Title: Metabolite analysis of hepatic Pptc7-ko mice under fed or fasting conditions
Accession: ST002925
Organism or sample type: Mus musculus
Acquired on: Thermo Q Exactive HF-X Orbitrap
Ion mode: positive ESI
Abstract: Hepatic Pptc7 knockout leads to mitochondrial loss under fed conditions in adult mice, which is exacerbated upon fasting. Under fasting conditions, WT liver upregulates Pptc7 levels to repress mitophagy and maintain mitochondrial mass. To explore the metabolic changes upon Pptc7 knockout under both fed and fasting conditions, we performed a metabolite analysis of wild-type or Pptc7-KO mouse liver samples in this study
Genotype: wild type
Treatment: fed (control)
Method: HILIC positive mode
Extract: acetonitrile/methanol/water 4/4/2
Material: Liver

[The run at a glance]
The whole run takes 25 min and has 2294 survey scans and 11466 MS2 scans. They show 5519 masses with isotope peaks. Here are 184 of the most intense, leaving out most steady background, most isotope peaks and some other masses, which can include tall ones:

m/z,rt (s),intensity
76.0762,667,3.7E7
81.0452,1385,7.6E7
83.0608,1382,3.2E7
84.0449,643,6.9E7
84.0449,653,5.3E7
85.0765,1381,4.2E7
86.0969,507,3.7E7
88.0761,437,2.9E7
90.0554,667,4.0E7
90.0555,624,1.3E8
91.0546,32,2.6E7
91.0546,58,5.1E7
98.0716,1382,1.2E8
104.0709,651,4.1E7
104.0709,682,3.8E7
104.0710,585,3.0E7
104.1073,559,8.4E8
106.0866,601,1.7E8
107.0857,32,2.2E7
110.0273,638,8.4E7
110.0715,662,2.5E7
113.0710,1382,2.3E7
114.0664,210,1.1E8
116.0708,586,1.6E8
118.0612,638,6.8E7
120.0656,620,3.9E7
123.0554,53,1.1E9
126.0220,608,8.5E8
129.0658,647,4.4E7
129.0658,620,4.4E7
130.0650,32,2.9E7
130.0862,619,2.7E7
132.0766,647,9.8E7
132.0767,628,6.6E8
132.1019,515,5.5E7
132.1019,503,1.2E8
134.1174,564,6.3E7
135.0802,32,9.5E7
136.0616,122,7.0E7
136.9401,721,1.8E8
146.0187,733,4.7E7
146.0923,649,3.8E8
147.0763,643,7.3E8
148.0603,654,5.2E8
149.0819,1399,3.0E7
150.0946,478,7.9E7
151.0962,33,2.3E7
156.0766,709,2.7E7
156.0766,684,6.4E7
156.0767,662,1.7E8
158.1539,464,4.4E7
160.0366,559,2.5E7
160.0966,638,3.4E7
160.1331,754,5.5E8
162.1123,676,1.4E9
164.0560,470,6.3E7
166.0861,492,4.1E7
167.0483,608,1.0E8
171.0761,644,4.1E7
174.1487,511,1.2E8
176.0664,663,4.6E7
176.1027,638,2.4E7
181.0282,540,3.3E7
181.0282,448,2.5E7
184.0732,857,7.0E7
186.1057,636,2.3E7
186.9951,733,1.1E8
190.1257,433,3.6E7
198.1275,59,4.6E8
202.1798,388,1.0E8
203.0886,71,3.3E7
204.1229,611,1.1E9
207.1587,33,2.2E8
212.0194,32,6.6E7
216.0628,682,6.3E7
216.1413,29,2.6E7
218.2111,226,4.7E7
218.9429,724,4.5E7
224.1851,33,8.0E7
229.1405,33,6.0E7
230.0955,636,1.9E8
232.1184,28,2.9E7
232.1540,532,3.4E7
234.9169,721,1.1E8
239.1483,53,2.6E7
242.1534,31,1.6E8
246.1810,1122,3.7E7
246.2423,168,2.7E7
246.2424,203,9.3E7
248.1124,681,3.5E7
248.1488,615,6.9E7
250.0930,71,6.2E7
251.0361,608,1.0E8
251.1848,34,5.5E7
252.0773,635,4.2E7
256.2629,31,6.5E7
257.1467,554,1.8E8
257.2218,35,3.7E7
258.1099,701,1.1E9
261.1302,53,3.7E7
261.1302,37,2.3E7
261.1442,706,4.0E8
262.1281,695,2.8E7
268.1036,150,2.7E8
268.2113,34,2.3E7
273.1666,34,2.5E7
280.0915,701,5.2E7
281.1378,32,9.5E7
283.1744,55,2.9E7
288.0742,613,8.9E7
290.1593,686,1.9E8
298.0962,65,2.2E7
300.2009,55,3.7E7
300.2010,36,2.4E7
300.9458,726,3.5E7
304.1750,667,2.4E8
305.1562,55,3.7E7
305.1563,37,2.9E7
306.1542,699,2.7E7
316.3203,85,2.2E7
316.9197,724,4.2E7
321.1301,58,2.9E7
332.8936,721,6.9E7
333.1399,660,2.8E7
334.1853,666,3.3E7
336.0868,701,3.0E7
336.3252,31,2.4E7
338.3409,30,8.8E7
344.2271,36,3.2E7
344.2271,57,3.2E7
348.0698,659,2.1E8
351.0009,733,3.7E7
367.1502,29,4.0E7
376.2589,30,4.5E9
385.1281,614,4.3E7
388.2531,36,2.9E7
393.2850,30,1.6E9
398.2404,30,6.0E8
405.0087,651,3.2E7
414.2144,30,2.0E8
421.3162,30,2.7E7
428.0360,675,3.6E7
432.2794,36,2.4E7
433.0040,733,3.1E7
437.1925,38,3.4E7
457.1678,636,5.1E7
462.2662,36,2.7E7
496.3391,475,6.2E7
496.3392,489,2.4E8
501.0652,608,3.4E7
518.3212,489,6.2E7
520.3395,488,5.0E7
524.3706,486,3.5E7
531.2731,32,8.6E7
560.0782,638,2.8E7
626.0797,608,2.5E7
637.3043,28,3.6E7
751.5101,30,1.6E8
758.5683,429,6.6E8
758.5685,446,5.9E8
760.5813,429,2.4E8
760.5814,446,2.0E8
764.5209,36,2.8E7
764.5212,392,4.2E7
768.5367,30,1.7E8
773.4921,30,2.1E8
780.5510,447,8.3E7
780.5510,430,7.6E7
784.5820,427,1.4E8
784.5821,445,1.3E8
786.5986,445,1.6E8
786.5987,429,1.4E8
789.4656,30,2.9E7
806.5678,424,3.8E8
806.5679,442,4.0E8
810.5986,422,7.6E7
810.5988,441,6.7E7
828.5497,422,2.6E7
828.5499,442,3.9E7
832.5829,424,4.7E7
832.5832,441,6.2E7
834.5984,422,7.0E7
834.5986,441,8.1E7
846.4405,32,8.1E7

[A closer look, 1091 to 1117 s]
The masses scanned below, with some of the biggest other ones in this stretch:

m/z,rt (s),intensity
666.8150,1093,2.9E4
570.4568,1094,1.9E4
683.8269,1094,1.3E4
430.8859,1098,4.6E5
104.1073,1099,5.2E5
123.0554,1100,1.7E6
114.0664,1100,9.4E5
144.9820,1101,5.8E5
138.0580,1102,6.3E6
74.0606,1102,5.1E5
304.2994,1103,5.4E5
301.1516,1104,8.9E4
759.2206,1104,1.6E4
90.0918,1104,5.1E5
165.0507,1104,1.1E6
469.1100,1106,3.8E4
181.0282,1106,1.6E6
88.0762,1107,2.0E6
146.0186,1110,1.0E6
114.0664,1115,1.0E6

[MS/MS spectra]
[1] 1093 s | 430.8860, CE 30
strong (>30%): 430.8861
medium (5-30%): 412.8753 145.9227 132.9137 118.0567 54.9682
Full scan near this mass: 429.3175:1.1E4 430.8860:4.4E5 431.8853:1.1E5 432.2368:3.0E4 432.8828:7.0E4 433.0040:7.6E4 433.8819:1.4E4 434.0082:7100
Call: Reads as inorganic or metal-containing ion. (p = 0.65)

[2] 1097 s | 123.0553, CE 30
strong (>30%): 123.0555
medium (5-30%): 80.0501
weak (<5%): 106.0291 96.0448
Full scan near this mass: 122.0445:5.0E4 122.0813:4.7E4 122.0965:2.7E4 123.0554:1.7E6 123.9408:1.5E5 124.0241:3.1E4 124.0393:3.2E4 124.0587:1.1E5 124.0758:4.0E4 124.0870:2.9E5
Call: Likely Nicotinamide, NC(=O)c1cccnc1 (C6H6N2O, [M+H]+). (p = 0.73).
Structure candidates for C6H6N2O [M+H]+, most likely first: Nicotinamide, NC(=O)c1cccnc1: 73%; not listed: 27%
Peak assignments: 123.0555 = C6H7N2O+ (precursor); 106.0291 = C6H4NO+; 96.0448 = C5H6NO+; 80.0501 = C5H6N+

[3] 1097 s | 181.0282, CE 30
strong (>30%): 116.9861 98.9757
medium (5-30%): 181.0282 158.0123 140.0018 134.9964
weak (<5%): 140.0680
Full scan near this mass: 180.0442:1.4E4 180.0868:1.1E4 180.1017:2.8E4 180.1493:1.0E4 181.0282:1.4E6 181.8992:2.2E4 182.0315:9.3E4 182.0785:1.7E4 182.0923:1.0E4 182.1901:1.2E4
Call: Probably not a sample metabolite as such: calcium adduct ion, CaC6H9N2O2+. (p = 0.89)

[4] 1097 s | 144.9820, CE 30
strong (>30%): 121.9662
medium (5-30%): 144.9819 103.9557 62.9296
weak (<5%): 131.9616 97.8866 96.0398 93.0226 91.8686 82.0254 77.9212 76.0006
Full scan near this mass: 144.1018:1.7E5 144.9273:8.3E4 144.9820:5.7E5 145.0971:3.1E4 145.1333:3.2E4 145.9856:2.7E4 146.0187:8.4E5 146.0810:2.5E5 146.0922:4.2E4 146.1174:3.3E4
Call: Reads as inorganic or metal-containing ion. (p = 0.80)

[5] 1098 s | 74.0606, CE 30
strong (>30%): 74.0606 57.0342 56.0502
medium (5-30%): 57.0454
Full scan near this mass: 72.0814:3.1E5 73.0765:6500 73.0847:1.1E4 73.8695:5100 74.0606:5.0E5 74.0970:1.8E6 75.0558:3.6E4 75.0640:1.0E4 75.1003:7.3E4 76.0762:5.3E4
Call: Best ion formula, uncertain: C3H8NO+. (p = 0.83) The spectrum may be mixed.
Structure candidates for C3H7NO [M+H]+, most likely first: 2-aminoprop-2-en-1-ol, C=C(N)CO: 9%; N-Methylacetamide, CNC(C)=O: 8%; Propanamide, CCC(N)=O: 7%; Aminoacetone, CC(=O)CN: 6%; 3-aminoprop-2-en-1-ol, NC=CCO: 6%; not listed: 64%
Peak assignments: 74.0606 = C3H8NO+ (precursor); 57.0342 = C3H5O+; 56.0502 = C3H6N+

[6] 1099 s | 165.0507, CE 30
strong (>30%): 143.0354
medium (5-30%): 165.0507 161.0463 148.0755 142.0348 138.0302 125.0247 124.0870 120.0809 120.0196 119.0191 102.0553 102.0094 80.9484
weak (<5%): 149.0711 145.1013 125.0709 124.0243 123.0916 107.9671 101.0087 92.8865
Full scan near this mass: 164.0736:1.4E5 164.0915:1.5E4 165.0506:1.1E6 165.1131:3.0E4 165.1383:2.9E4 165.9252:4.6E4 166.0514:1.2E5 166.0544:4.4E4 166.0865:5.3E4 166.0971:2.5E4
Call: Probably not a sample metabolite as such: magnesium adduct ion, MgC6H9N2O2+. This scan alone may not settle the call. (p = 0.92)

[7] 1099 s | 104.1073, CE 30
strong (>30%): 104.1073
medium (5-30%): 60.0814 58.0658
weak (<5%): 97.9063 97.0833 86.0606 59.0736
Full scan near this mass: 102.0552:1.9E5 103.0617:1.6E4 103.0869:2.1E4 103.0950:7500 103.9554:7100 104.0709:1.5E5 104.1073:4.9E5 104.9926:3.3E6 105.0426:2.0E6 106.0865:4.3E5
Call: Tentatively Choline, C[N+](C)(C)CCO or a related isomer (C5H14NO, [M]+). (p = 0.61).
Structure candidates for C5H14NO [M]+, most likely first: Choline, C[N+](C)(C)CCO: 46%; not listed: 54%
Peak assignments: 104.1073 = C5H14NO+ (precursor); 60.0814 = C3H10N+; 58.0658 = C3H8N+

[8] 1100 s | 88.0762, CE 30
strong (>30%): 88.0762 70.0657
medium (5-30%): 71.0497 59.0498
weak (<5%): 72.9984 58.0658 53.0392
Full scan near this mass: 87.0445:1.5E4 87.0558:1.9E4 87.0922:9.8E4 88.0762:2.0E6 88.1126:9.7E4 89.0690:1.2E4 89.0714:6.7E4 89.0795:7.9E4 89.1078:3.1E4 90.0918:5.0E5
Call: Ion C4H10NO+, likely [M+H]+ of C4H9NO; structure open. (p = 0.87).
Structure candidates for C4H9NO [M+H]+, most likely first: 3-aminobut-3-en-2-ol, C=C(N)C(C)O: 12%; 1-aminobut-3-en-1-ol, C=CCC(N)O: 4%; 2-methylazetidin-2-ol, CC1(O)CCN1: 4%; not listed: 80%
Peak assignments: 88.0762 = C4H10NO+ (precursor); 71.0497 = C4H7O+; 70.0657 = C4H8N+; 59.0498 = C3H7O+; 53.0392 = C4H5+

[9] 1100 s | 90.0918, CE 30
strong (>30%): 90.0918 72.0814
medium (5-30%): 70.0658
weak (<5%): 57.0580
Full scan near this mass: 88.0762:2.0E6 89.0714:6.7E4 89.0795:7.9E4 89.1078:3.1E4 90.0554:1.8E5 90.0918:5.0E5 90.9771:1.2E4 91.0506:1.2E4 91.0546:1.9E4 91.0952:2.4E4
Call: Ion C4H12NO+, likely [M+H]+ of C4H11NO; structure open. (p = 0.82).
Structure candidates for C4H11NO [M+H]+, most likely first: Dimethylethanolamine, CN(C)CCO: 48%; 2-(ethylamino)ethanol, CCNCCO: 4%; not listed: 48%
Peak assignments: 90.0918 = C4H12NO+ (precursor); 72.0814 = C4H10N+

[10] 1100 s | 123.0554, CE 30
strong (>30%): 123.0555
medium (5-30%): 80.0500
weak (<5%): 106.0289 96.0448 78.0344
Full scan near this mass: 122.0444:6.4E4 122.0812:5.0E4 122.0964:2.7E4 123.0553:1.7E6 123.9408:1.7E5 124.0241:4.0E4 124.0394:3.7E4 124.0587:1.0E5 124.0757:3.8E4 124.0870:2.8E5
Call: [M+H]+ of C6H6N2O; best candidate, uncertain: Nicotinamide, NC(=O)c1cccnc1. (p = 0.65). Class: Pyridines and derivatives.
Structure candidates for C6H6N2O [M+H]+, most likely first: Nicotinamide, NC(=O)c1cccnc1: 65%; not listed: 35%
Peak assignments: 123.0555 = C6H7N2O+ (precursor); 106.0289 = C6H4NO+; 96.0448 = C5H6NO+; 80.0500 = C5H6N+; 78.0344 = C5H4N+

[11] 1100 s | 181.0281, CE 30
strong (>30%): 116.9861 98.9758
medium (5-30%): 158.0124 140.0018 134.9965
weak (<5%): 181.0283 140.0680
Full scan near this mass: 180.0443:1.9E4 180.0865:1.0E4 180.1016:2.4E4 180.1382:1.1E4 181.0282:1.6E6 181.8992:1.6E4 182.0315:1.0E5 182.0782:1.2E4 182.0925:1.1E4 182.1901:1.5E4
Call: Probably not a sample metabolite as such: calcium adduct ion, CaC6H9N2O2+. (p = 0.89)

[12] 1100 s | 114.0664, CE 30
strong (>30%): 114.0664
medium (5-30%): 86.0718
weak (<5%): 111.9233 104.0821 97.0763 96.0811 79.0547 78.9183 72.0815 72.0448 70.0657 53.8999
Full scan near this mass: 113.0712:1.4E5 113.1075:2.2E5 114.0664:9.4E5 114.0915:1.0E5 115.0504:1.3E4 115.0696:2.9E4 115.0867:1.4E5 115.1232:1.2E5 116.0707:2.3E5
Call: Tentatively Creatinine, CN1CC(=O)NC1=N or a related isomer (C4H7N3O, [M+H]+). (p = 0.54).
Structure candidates, most likely first: Creatinine, CN1CC(=O)NC1=N as [M+H]+: 38%; Creatine, CN(CC(=O)O)C(=N)N as [M+H-H2O]+: 7%; not listed: 55%
Peak assignments: 114.0664 = C4H8N3O+ (precursor); 86.0718 = C3H8N3+; 72.0448 = C3H6NO+

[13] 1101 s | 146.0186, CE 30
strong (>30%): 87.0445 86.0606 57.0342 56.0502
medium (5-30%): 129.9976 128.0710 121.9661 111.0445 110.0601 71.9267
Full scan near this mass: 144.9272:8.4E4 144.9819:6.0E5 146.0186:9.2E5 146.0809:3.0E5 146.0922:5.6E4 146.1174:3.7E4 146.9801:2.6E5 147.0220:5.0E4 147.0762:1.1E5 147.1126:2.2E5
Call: No formula scored well. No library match.

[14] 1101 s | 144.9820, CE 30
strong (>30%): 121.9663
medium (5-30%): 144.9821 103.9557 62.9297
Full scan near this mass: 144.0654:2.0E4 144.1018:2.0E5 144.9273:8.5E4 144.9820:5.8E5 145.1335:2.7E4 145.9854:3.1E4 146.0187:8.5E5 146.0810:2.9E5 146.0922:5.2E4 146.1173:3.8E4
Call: Reads as inorganic or metal-containing ion. (p = 0.80)

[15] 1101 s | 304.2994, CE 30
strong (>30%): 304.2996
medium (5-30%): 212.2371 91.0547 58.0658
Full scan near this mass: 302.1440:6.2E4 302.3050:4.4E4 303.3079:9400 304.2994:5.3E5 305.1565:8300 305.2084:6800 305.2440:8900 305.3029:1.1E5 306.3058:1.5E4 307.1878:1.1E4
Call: Tentatively Benzododecinium, CCCCCCCCCCCC[N+](C)(C)Cc1ccccc1 or a related isomer (C21H38N, [M]+). (p = 0.53). Class: Benzene and substituted derivatives.
Peak assignments: 304.2996 = C21H38N+ (precursor); 212.2371 = C14H30N+; 91.0547 = C7H7+; 58.0658 = C3H8N+

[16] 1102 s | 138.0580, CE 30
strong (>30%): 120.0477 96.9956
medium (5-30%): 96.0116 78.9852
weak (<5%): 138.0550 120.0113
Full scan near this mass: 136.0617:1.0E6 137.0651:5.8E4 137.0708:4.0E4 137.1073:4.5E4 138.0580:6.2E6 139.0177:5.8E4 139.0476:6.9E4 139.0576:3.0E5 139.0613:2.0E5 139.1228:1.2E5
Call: Precursor loses H2O to 120.0477, C3H9N to 78.9852. No formula scored well. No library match.

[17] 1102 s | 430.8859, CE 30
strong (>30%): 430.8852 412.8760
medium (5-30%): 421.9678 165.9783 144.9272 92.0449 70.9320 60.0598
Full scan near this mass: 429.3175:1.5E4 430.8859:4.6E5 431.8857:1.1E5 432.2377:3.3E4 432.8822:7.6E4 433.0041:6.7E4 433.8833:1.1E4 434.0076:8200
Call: Reads as inorganic or metal-containing ion. (p = 0.65)

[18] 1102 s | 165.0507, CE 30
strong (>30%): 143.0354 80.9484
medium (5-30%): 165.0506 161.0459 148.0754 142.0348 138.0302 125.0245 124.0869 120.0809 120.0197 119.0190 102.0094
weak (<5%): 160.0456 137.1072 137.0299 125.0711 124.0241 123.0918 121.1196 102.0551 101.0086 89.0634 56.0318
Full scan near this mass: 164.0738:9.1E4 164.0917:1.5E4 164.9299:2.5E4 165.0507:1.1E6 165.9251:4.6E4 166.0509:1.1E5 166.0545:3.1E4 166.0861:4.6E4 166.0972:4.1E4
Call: Probably not a sample metabolite as such: magnesium adduct ion, MgC6H9N2O2+. This scan alone may not settle the call. (p = 0.92)

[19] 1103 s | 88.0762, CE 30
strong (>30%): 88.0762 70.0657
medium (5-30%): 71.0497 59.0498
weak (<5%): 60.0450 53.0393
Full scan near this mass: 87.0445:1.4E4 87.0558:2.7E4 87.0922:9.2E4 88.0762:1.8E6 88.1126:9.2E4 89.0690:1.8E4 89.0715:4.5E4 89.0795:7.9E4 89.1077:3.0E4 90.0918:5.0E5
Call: Ion C4H10NO+, likely [M+H]+ of C4H9NO; structure open. (p = 0.87).
Structure candidates for C4H9NO [M+H]+, most likely first: 3-aminobut-3-en-2-ol, C=C(N)C(C)O: 12%; 1-aminobut-3-en-1-ol, C=CCC(N)O: 4%; 2-methylazetidin-2-ol, CC1(O)CCN1: 4%; not listed: 80%
Peak assignments: 88.0762 = C4H10NO+ (precursor); 71.0497 = C4H7O+; 70.0657 = C4H8N+; 59.0498 = C3H7O+; 53.0393 = C4H5+

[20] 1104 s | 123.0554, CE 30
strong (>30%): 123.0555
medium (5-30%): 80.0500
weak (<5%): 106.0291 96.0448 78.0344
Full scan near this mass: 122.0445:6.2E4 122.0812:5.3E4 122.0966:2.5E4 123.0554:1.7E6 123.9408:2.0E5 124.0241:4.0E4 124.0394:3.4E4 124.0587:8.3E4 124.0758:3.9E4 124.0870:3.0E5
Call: [M+H]+ of C6H6N2O; best candidate, uncertain: Nicotinamide, NC(=O)c1cccnc1. (p = 0.65).
Structure candidates for C6H6N2O [M+H]+, most likely first: Nicotinamide, NC(=O)c1cccnc1: 65%; not listed: 35%
Peak assignments: 123.0555 = C6H7N2O+ (precursor); 106.0291 = C6H4NO+; 96.0448 = C5H6NO+; 80.0500 = C5H6N+; 78.0344 = C5H4N+

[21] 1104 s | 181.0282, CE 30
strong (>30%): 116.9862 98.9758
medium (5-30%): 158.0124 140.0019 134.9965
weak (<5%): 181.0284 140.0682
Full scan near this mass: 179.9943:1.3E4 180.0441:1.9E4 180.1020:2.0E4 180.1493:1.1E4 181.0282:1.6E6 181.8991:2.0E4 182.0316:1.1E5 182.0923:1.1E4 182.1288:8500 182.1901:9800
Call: Probably not a sample metabolite as such: calcium adduct ion, CaC6H9N2O2+. (p = 0.89)

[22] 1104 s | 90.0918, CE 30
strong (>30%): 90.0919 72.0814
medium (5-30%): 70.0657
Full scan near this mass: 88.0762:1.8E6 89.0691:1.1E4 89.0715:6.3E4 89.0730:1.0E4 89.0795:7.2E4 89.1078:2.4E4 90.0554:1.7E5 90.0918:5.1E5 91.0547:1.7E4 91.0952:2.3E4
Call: Ion C4H12NO+, likely [M+H]+ of C4H11NO; structure open. (p = 0.82).
Structure candidates for C4H11NO [M+H]+, most likely first: Dimethylethanolamine, CN(C)CCO: 48%; 2-(ethylamino)ethanol, CCNCCO: 4%; not listed: 48%
Peak assignments: 90.0919 = C4H12NO+ (precursor); 72.0814 = C4H10N+

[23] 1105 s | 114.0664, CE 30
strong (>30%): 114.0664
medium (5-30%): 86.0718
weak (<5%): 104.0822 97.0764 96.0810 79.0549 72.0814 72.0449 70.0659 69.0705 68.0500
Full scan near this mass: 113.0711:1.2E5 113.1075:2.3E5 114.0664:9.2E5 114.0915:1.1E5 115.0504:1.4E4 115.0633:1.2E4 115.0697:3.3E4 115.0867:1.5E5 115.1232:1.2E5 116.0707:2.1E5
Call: Tentatively Creatinine, CN1CC(=O)NC1=N or a related isomer (C4H7N3O, [M+H]+). (p = 0.54).
Structure candidates, most likely first: Creatinine, CN1CC(=O)NC1=N as [M+H]+: 38%; Creatine, CN(CC(=O)O)C(=N)N as [M+H-H2O]+: 7%; not listed: 55%
Peak assignments: 114.0664 = C4H8N3O+ (precursor); 86.0718 = C3H8N3+; 72.0449 = C3H6NO+

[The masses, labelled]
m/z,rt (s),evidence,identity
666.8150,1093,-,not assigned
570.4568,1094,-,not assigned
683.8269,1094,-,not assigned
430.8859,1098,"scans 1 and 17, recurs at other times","probably an inorganic or metal-containing ion (perhaps background, or a peak's tail)"
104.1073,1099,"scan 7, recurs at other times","tentatively Choline or an isomer, C5H14NO [M]+ (perhaps background, or a peak's tail)"
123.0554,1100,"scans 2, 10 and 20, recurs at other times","likely Nicotinamide, C6H6N2O [M+H]+ (perhaps background, or a peak's tail)"
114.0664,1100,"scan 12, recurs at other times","tentatively Creatinine or an isomer, C4H7N3O [M+H]+ (perhaps background, or a peak's tail)"
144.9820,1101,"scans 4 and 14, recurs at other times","probably an inorganic or metal-containing ion (perhaps background, or a peak's tail)"
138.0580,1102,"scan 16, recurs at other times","not assigned (perhaps background, or a peak's tail)"
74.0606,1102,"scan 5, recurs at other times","tentatively C3H8NO+ (the spectrum may be mixed) (perhaps background, or a peak's tail)"
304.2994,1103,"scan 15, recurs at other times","tentatively Benzododecinium or an isomer, C21H38N [M]+, usually a lab contaminant (perhaps background, or a peak's tail)"
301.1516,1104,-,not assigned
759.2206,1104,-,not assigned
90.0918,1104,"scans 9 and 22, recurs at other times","probably C4H11NO [M+H]+ (perhaps background, or a peak's tail)"
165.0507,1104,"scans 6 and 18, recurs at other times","probably a magnesium adduct ion (perhaps background, or a peak's tail)"
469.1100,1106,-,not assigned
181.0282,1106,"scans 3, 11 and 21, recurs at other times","probably a calcium adduct ion (perhaps background, or a peak's tail)"
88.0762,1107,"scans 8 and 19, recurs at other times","probably C4H9NO [M+H]+ (perhaps background, or a peak's tail)"
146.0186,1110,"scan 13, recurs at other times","not assigned (perhaps background, or a peak's tail)"
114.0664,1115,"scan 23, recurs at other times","tentatively Creatinine or an isomer, C4H7N3O [M+H]+ (perhaps background, or a peak's tail)"